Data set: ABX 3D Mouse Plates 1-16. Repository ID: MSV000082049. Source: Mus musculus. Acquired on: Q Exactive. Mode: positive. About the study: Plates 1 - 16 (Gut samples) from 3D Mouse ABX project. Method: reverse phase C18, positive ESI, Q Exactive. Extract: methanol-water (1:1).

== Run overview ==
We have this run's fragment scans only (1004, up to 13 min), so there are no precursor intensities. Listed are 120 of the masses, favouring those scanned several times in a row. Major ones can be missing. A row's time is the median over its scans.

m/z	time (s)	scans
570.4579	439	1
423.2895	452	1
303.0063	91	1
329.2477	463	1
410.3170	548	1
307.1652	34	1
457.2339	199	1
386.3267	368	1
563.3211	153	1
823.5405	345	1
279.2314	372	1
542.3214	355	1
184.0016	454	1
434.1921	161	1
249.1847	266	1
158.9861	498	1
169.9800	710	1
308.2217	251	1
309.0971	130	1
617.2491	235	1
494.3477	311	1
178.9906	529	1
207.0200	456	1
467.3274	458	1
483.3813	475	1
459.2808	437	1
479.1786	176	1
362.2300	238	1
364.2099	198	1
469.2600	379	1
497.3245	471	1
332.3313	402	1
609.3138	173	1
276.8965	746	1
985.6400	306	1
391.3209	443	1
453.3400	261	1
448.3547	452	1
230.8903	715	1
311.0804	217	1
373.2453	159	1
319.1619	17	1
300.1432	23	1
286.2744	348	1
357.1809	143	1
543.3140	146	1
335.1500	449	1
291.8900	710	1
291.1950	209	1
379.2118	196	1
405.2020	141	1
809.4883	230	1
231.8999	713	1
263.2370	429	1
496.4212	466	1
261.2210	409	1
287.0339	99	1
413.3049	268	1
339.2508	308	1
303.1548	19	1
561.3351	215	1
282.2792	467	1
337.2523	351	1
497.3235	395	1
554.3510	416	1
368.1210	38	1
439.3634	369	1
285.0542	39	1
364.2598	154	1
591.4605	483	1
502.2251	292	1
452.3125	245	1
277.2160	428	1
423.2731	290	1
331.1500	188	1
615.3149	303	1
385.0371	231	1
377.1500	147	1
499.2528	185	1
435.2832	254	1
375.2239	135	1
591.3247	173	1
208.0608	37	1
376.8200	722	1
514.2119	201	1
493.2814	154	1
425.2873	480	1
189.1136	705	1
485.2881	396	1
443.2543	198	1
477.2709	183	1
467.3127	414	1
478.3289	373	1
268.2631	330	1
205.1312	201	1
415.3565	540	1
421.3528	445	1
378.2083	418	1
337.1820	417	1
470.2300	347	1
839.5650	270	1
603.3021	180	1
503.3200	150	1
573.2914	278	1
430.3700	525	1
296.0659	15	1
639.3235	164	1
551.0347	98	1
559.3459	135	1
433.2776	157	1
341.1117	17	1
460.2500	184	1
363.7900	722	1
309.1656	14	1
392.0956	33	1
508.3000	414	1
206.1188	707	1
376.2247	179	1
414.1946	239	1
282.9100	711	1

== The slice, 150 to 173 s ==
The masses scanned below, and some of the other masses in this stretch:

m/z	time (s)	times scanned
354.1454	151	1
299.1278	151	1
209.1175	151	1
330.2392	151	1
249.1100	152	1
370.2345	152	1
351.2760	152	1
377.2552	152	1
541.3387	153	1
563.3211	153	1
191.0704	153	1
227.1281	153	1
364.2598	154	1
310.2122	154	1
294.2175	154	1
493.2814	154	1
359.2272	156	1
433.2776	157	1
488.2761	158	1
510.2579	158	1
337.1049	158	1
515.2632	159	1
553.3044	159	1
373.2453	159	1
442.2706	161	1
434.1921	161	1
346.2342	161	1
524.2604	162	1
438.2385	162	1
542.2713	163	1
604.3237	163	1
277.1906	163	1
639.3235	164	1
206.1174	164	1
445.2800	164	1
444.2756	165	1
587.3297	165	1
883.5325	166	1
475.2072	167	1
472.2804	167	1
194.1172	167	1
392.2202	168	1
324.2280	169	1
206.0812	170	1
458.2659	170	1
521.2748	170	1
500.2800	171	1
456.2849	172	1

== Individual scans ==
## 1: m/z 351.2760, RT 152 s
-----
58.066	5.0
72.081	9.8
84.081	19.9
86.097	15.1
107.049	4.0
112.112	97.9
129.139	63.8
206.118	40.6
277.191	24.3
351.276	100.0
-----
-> Fragment formulas: 206.118 C12H16NO2+, 129.139 C7H17N2+, 112.112 C7H14N+. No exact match. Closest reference: FA 8:2;O amide of spermine ([M+H-H2O]+ 323.2805), shifted by +27.9949 (+CO). That gives C19H35N4O2+. Treat the relationship as a lead only.

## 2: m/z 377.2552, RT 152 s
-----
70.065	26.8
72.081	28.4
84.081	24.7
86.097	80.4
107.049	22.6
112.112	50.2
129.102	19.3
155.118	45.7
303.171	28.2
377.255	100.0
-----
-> Best ion formula, uncertain: C20H33N4O3+. Confidence 0.52.

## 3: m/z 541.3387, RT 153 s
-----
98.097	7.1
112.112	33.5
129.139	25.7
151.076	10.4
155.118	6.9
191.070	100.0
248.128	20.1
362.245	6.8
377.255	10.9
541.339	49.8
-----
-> Peaks explained: 191.070 C11H11O3+, 129.139 C7H17N2+, 112.112 C7H14N+. C30H45N4O5+; most likely C30H44N4O5 as [M+H]+. No structure assigned. Confidence 0.90.

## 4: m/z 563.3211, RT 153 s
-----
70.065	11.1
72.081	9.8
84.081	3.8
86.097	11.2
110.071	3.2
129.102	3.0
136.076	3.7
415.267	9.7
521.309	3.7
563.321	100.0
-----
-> Comes out with scan 3, and the two masses fit one molecule, C30H44N4O5, as [M+H]+ there and [M+Na]+ here. The ion is then C30H44N4NaO5+.

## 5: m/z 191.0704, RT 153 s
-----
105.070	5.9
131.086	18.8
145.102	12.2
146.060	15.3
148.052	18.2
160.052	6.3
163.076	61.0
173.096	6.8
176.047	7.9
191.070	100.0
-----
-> The ion is C11H11O3+. Confidence 1.00.

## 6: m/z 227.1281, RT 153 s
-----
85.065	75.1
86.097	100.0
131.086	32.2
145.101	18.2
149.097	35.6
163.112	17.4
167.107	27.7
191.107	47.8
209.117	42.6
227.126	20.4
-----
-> Neutral losses: H2O to 209.117, 2 H2O to 191.107, C2H4O2 to 167.107, CH2O2 + H2O to 163.112. Fragments with one fitting formula: 163.112 C11H15O+, 149.097 C10H13O+, 86.097 C5H12N+, 85.065 C5H9O+. Commonly read as 86.097 (leucine or isoleucine immonium), though other structures fit.

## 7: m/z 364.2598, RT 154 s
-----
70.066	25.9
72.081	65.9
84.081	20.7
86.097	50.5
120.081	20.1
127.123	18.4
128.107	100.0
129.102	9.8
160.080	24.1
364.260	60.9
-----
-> Best ion formula, uncertain: C20H34N3O3+. Confidence 0.81.

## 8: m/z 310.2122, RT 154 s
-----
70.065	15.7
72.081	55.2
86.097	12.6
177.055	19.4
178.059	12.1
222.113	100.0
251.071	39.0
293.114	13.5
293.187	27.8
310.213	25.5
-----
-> C16H28N3O3+; most likely C16H27N3O3 as [M+H]+. No structure assigned. Confidence 0.92. Likely class: Phenols.
Chance of each structure for C16H27N3O3 [M+H]+:
  NCCCCNCCCNC(=O)CCc1ccc(O)c(O)c1: 0.54
  NCCCNCCCCNC(=O)CCc1ccc(O)c(O)c1: 0.27
  other: 0.19

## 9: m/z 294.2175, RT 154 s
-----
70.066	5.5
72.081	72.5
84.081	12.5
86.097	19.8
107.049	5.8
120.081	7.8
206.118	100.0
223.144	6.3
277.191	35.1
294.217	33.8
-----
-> C16H28N3O2+; most likely C16H27N3O2 as [M+H]+. No structure assigned. Confidence 0.98.
Chance of each structure for C16H27N3O2 [M+H]+:
  NCCCCNCCCNC(=O)CCc1ccc(O)cc1 (in silico): 0.19
  NCCCNCCCCNC(=O)CCc1ccc(O)cc1 (in silico): 0.05
  other: 0.76

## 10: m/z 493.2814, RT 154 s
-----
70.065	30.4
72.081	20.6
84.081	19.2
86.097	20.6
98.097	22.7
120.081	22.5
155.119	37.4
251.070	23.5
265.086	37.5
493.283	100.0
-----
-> Peaks explained: 265.086 C17H13O3+, 155.119 C8H15N2O+, 70.065 C4H8N+. [M+H]+ of C28H36N4O4; a weak lead is O=C1C2c3cc(ccc3OC2c2ccc(O)cc2)C2CC(O)=NCCCN1CCCCNCCCN2 or something close to it. Confidence 0.51.
Chance of each structure for C28H36N4O4 [M+H]+:
  O=C1C2c3cc(ccc3OC2c2ccc(O)cc2)C2CC(O)=NCCCN1CCCCNCCCN2: 0.37
  O=C1CC2NCCCNCCCCN(CCCN1)C(=O)C=Cc1ccc(O)c(c1)Oc1ccc2cc1: 0.06
  O=C1CC2NCCCCNCCCN(CCCN1)C(=O)C1c3cc2ccc3OC1c1ccc(O)cc1: 0.04
  O=C1CC2NCCCNCCCCN(CCCN1)C(=O)C1c3c(cccc32)OC1c1ccc(O)cc1: 0.04
  other: 0.49

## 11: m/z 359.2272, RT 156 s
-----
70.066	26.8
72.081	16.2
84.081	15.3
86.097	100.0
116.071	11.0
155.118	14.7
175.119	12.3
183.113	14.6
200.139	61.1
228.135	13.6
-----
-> Fragments: 200.139 C9H18N3O2+, 86.097 C5H12N+. [M+H]+ of C16H30N4O5; a weak lead is Asn-Leu-Ile, CCC(C)C(NC(=O)C(CC(C)C)NC(=O)C(N)CC(N)=O)C(=O)O or something close to it. Confidence 0.52. Likely class: Polypeptides.

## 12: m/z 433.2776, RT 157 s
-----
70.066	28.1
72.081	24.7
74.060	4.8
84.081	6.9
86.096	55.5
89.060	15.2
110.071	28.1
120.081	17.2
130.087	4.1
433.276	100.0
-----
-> Fragments with one fitting formula: 120.081 C8H10N+, 110.071 C5H8N3+, 86.096 C5H12N+, 72.081 C4H10N+, 70.066 C4H8N+. Commonly read as 120.081 (phenylalanine immonium), 110.071 (histidine immonium), 86.096 (leucine or isoleucine immonium), though other structures fit. Candidate ion formulas, none certain: C18H37N6O6+ 0.13.

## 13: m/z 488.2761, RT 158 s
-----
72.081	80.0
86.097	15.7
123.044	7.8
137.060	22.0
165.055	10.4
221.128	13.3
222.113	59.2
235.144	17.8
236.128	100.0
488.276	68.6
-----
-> The ion is C26H38N3O6+. Confidence 0.98. Likely class: Phenols.

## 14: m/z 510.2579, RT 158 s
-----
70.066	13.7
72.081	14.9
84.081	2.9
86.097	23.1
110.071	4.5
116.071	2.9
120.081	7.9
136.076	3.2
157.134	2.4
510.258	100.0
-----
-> C26H37N3NaO6+; most likely C26H37N3O6 as [M+Na]+. No structure assigned. Confidence 0.86. Likely class: Phenols. This ion alone may not settle the call.

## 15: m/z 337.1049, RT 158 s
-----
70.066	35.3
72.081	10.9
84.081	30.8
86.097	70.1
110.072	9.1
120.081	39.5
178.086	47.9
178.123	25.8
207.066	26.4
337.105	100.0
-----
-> Fragments with one fitting formula: 120.081 C8H10N+, 86.097 C5H12N+, 84.081 C5H10N+, 72.081 C4H10N+, 70.066 C4H8N+. Commonly read as 120.081 (phenylalanine immonium), 86.097 (leucine or isoleucine immonium), 84.081 (lysine or pipecolate immonium), though other structures fit.

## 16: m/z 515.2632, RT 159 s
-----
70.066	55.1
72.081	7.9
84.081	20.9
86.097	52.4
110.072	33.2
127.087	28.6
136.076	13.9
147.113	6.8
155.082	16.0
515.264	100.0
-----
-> Elutes with scan 10, and together they fit one molecule, C28H36N4O4, as [M+H]+ there and [M+Na]+ here. So this ion is probably C28H36N4NaO4+.

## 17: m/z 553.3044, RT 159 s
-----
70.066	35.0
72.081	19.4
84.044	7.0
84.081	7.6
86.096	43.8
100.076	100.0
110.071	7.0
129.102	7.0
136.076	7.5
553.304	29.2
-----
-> Fragments with one fitting formula: 100.076 C5H10NO+, 86.096 C5H12N+, 84.081 C5H10N+, 72.081 C4H10N+, 70.066 C4H8N+. Commonly read as 86.096 (leucine or isoleucine immonium), 70.066 (proline immonium), though other structures fit.

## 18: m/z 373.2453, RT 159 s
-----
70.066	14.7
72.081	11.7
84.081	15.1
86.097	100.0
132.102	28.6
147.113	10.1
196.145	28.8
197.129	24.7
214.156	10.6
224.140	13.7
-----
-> C17H33N4O5+; most likely C17H32N4O5 as [M+H]+. No structure assigned. Confidence 0.97.
Chance of each structure for C17H32N4O5 [M+H]+:
  Gln-Ile-Leu, CCC(C)C(NC(=O)C(N)CCC(N)=O)C(=O)NC(CC(C)C)C(=O)O: 0.08
  Gln-Leu-Ile, CCC(C)C(NC(=O)C(CC(C)C)NC(=O)C(N)CCC(N)=O)C(=O)O: 0.05
  Gln-Leu-Leu, CC(C)CC(NC(=O)C(CC(C)C)NC(=O)C(N)CCC(N)=O)C(=O)O: 0.05
  other: 0.82

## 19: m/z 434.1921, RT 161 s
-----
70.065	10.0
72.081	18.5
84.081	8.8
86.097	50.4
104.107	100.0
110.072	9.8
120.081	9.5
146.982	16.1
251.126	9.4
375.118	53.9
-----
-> Neutral losses: C3H9N to 375.118. Fragments: 375.118 C14H25NaO8P+, 104.107 C5H14NO+, 86.097 C5H12N+, 72.081 C4H10N+. A weak lead: LPC 9:1;O, C17H34NO8P, [M+Na]+. Confidence 0.51.

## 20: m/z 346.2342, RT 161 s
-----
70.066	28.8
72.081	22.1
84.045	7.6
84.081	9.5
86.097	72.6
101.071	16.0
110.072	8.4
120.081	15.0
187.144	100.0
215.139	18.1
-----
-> C16H32N3O5+; most likely C16H31N3O5 as [M+H]+. No structure assigned. Confidence 0.99. Likely class: Polypeptides.
Chance of each structure for C16H31N3O5 [M+H]+:
  Thr-Ile-Ile, CCC(C)C(NC(=O)C(NC(=O)C(N)C(C)O)C(C)CC)C(=O)O: 0.18
  Thr-Leu-Ile, CCC(C)C(NC(=O)C(CC(C)C)NC(=O)C(N)C(C)O)C(=O)O: 0.05
  Thr-Ile-Leu, CCC(C)C(NC(=O)C(N)C(C)O)C(=O)NC(CC(C)C)C(=O)O: 0.04
  other: 0.73

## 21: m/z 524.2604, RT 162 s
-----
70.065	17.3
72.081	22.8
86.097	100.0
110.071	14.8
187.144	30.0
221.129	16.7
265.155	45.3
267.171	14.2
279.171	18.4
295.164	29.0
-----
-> Best ion formula, uncertain: C25H38N3O9+. This ion alone may not settle the call. Confidence 0.81.

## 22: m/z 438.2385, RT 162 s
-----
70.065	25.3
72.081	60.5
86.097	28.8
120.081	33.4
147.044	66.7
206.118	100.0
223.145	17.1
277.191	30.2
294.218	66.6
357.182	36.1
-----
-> C25H32N3O4+; most likely C25H31N3O4 as [M+H]+. No structure assigned. Confidence 0.78.

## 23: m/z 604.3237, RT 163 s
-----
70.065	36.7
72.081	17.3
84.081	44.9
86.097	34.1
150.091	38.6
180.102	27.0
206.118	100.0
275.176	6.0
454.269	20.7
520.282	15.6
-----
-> Fragments with one fitting formula: 86.097 C5H12N+, 84.081 C5H10N+, 72.081 C4H10N+, 70.065 C4H8N+. Commonly read as 86.097 (leucine or isoleucine immonium), 84.081 (lysine or pipecolate immonium), 70.065 (proline immonium), though other structures fit. Candidate ion formulas, none certain: C31H46N3O9+ 0.10.

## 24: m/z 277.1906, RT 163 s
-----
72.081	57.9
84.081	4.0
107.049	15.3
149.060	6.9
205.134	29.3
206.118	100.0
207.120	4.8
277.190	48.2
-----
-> Best ion formula, uncertain: C16H25N2O2+. Confidence 0.66.
Chance of each structure for C16H24N2O2 [M+H]+:
  O=C(CCc1ccc(O)cc1)NCCCN1CCCC1 (in silico): 0.14
  other: 0.86

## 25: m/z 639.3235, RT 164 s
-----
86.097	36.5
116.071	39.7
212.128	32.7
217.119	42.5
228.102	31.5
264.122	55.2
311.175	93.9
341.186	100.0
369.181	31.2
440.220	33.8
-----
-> C30H47N4O11+; most likely C30H46N4O11 as [M+H]+. No structure assigned. Confidence 0.89.
Chance of each structure for C30H46N4O11 [M+H]+:
  CC(C)CC(NC(=O)C(Cc1ccccc1)NCC(=O)C(O)C(O)C(O)CO)C(=O)NC(C(=O)N1CCCC1C(=O)O)C(C)O (in silico): 0.11
  other: 0.89

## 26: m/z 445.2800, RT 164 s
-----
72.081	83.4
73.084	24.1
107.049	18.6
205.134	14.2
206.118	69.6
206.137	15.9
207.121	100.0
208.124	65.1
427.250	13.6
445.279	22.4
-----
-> Fragments with one fitting formula: 107.049 C7H7O+, 72.081 C4H10N+. Candidate ion formulas, none certain: C24H37N4O4+ 0.16.

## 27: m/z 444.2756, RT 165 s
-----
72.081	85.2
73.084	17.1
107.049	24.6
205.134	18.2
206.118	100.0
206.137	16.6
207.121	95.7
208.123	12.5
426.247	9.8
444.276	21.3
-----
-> Fragments with one fitting formula: 72.081 C4H10N+.

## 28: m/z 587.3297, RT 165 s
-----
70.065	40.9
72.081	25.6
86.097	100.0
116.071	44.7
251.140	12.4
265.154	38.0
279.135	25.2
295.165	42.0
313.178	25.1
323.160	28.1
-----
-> Fragments: 323.160 C16H23N2O5+, 295.165 C15H23N2O4+, 265.154 C14H21N2O3+, 116.071 C5H10NO2+, 86.097 C5H12N+, 70.065 C4H8N+. Best ion formula, uncertain: C27H47N4O10+. Confidence 0.65. Likely class: Carboxylic acids and derivatives.

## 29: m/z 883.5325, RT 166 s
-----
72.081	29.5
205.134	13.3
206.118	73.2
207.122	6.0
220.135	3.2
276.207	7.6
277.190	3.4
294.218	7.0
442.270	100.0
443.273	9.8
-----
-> Fragment formulas: 442.270 C25H36N3O4+, 294.218 C16H28N3O2+, 276.207 C16H26N3O+, 206.118 C12H16NO2+, 205.134 C12H17N2O+, 72.081 C4H10N+. The ion is C50H71N6O8+. Confidence 0.91.

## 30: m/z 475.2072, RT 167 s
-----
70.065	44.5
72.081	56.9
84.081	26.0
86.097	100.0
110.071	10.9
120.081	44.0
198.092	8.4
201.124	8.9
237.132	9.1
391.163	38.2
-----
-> Fragments with one fitting formula: 120.081 C8H10N+, 86.097 C5H12N+, 84.081 C5H10N+, 72.081 C4H10N+, 70.065 C4H8N+. Commonly read as 120.081 (phenylalanine immonium), 86.097 (leucine or isoleucine immonium), 84.081 (lysine or pipecolate immonium), though other structures fit.

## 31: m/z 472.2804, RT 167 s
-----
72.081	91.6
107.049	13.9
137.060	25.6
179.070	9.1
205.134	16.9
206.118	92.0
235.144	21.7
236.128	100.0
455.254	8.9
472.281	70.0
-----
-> C26H38N3O5+; most likely C26H37N3O5 as [M+H]+. No structure assigned. Confidence 0.94. Likely class: Phenols.
Chance of each structure for C26H37N3O5 [M+H]+:
  COc1cc(CCC(=O)NCCCN(CCCCN)C(=O)CCc2ccc(O)cc2)ccc1O (in silico): 0.12
  COc1cc(CCC(=O)N(CCCCN)CCCNC(=O)CCc2ccc(O)cc2)ccc1O (in silico): 0.05
  other: 0.83

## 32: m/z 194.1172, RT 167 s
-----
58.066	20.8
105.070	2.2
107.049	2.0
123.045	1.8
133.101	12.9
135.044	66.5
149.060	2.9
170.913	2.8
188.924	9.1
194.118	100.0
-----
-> Neutral losses: C3H9N to 135.044. [M]+ of C11H16NO2; best candidate, uncertain: (4-carboxyphenyl)methyl-trimethylazanium, C[N+](C)(C)Cc1ccc(C(=O)O)cc1. Confidence 0.55.
Chance of each structure for C11H16NO2 [M]+:
  (4-carboxyphenyl)methyl-trimethylazanium, C[N+](C)(C)Cc1ccc(C(=O)O)cc1: 0.55
  (3-carboxyphenyl)methyl-trimethylazanium, C[N+](C)(C)Cc1cccc(C(=O)O)c1: 0.06
  other: 0.39

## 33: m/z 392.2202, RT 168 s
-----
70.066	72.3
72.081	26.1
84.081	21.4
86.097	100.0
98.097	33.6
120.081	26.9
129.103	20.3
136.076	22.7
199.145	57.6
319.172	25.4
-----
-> Fragments with one fitting formula: 120.081 C8H10N+, 98.097 C6H12N+, 86.097 C5H12N+, 72.081 C4H10N+, 70.066 C4H8N+. Commonly read as 120.081 (phenylalanine immonium), 86.097 (leucine or isoleucine immonium), 70.066 (proline immonium), though other structures fit.

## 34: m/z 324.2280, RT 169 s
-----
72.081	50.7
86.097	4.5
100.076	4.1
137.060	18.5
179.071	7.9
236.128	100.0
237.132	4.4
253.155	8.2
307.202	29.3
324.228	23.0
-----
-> C17H30N3O3+; most likely C17H29N3O3 as [M+H]+. No structure assigned. Confidence 0.98. Likely class: Phenols.
Chance of each structure for C17H29N3O3 [M+H]+:
  COc1cc(CCC(=O)NCCCNCCCCN)ccc1O (in silico): 0.19
  COc1cc(CCC(=O)NCCCCNCCCN)ccc1O (in silico): 0.03
  other: 0.78

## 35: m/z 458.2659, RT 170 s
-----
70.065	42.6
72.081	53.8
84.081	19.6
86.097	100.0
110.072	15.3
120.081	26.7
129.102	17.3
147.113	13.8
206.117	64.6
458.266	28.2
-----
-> Fragments with one fitting formula: 120.081 C8H10N+, 86.097 C5H12N+, 84.081 C5H10N+, 72.081 C4H10N+, 70.065 C4H8N+. Commonly read as 120.081 (phenylalanine immonium), 86.097 (leucine or isoleucine immonium), 84.081 (lysine or pipecolate immonium), though other structures fit. Candidate ion formulas, none certain: C25H36N3O5+ 0.47.

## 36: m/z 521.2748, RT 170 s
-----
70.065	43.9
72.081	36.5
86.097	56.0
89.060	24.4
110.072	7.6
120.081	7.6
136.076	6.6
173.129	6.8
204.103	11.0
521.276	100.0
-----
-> Fragments with one fitting formula: 120.081 C8H10N+, 89.060 C4H9O2+, 86.097 C5H12N+, 72.081 C4H10N+, 70.065 C4H8N+. Commonly read as 89.060 (polyethylene glycol unit), 86.097 (leucine or isoleucine immonium), 70.065 (proline immonium), though other structures fit.

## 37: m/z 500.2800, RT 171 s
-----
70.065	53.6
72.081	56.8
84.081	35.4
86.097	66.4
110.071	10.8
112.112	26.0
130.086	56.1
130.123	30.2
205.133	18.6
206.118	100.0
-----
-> Fragments with one fitting formula: 130.086 C6H12NO2+, 86.097 C5H12N+, 84.081 C5H10N+, 72.081 C4H10N+, 70.065 C4H8N+. Commonly read as 86.097 (leucine or isoleucine immonium), 84.081 (lysine or pipecolate immonium), 70.065 (proline immonium), though other structures fit. Candidate ion formulas, none certain: C24H42N3O6S+ 0.09.

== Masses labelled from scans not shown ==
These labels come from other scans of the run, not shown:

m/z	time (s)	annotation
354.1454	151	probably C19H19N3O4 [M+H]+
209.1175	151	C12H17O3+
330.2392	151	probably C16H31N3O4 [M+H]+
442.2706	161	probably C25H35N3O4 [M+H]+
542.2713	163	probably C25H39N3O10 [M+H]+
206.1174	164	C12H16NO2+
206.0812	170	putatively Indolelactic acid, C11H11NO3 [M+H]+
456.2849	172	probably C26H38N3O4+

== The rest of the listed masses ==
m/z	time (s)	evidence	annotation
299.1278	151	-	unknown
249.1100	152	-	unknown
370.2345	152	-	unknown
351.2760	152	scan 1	C19H35N4O2+
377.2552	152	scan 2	tentatively C20H33N4O3+
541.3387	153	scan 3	probably C30H44N4O5 [M+H]+
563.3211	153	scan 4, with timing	probably [M+Na]+ of the molecule that gives 541.3387 (C30H44N4O5)
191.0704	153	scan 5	C11H11O3+
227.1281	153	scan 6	unknown
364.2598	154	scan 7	tentatively C20H34N3O3+
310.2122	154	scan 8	probably C16H27N3O3 [M+H]+
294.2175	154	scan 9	probably C16H27N3O2 [M+H]+
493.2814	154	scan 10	tentatively O=C1C2c3cc(ccc3OC2c2ccc(O)cc2)C2CC(O)=NCCCN1CCCCNCCCN2 or an isomer, C28H36N4O4 [M+H]+
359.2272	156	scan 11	tentatively Asn-Leu-Ile or an isomer, C16H30N4O5 [M+H]+
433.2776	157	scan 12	unknown
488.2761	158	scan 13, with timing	probably [M+H]+ of the molecule that gives 510.2579 (C26H37N3O6)
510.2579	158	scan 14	probably C26H37N3O6 [M+Na]+
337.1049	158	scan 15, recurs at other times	unknown (perhaps background, or a peak's tail)
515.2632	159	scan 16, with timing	probably [M+Na]+ of the molecule that gives 493.2814 (C28H36N4O4)
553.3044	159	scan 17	unknown
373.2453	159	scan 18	probably C17H32N4O5 [M+H]+
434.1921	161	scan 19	tentatively LPC 9:1;O, C17H34NO8P [M+Na]+
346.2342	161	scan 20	probably C16H31N3O5 [M+H]+
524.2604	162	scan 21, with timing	probably [M+H-H2O]+ of the molecule that gives 542.2713 (C25H39N3O10)
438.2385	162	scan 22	probably C25H31N3O4 [M+H]+
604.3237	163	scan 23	unknown
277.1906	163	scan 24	tentatively C16H25N2O2+
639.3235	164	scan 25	probably C30H46N4O11 [M+H]+
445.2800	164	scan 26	unknown
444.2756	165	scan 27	unknown
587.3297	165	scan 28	tentatively C27H47N4O10+
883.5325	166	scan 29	C50H71N6O8+
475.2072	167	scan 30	unknown
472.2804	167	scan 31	probably C26H37N3O5 [M+H]+
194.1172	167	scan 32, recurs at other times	tentatively (4-carboxyphenyl)methyl-trimethylazanium, C11H16NO2 [M]+, usually a lab contaminant (perhaps background, or a peak's tail)
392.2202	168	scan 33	unknown
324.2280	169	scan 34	probably C17H29N3O3 [M+H]+
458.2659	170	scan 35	unknown
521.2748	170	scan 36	unknown
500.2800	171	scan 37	unknown

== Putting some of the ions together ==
- At 153 s, 2 masses probably come from one molecule, C30H44N4O5: 541.3387 [M+H]+ and 563.3211 [M+Na]+.
- At 154 s, 2 masses probably come from one molecule, tentatively O=C1C2c3cc(ccc3OC2c2ccc(O)cc2)C2CC(O)=NCCCN1CCCCNCCCN2 or an isomer (C28H36N4O4): 493.2814 [M+H]+ and 515.2632 [M+Na]+.
- At 158 s, 2 masses probably come from one molecule, C26H37N3O6: 510.2579 [M+Na]+ and 488.2761 [M+H]+.
- At 163 s, 2 masses probably come from one molecule, C25H39N3O10: 542.2713 [M+H]+ and 524.2604 [M+H-H2O]+.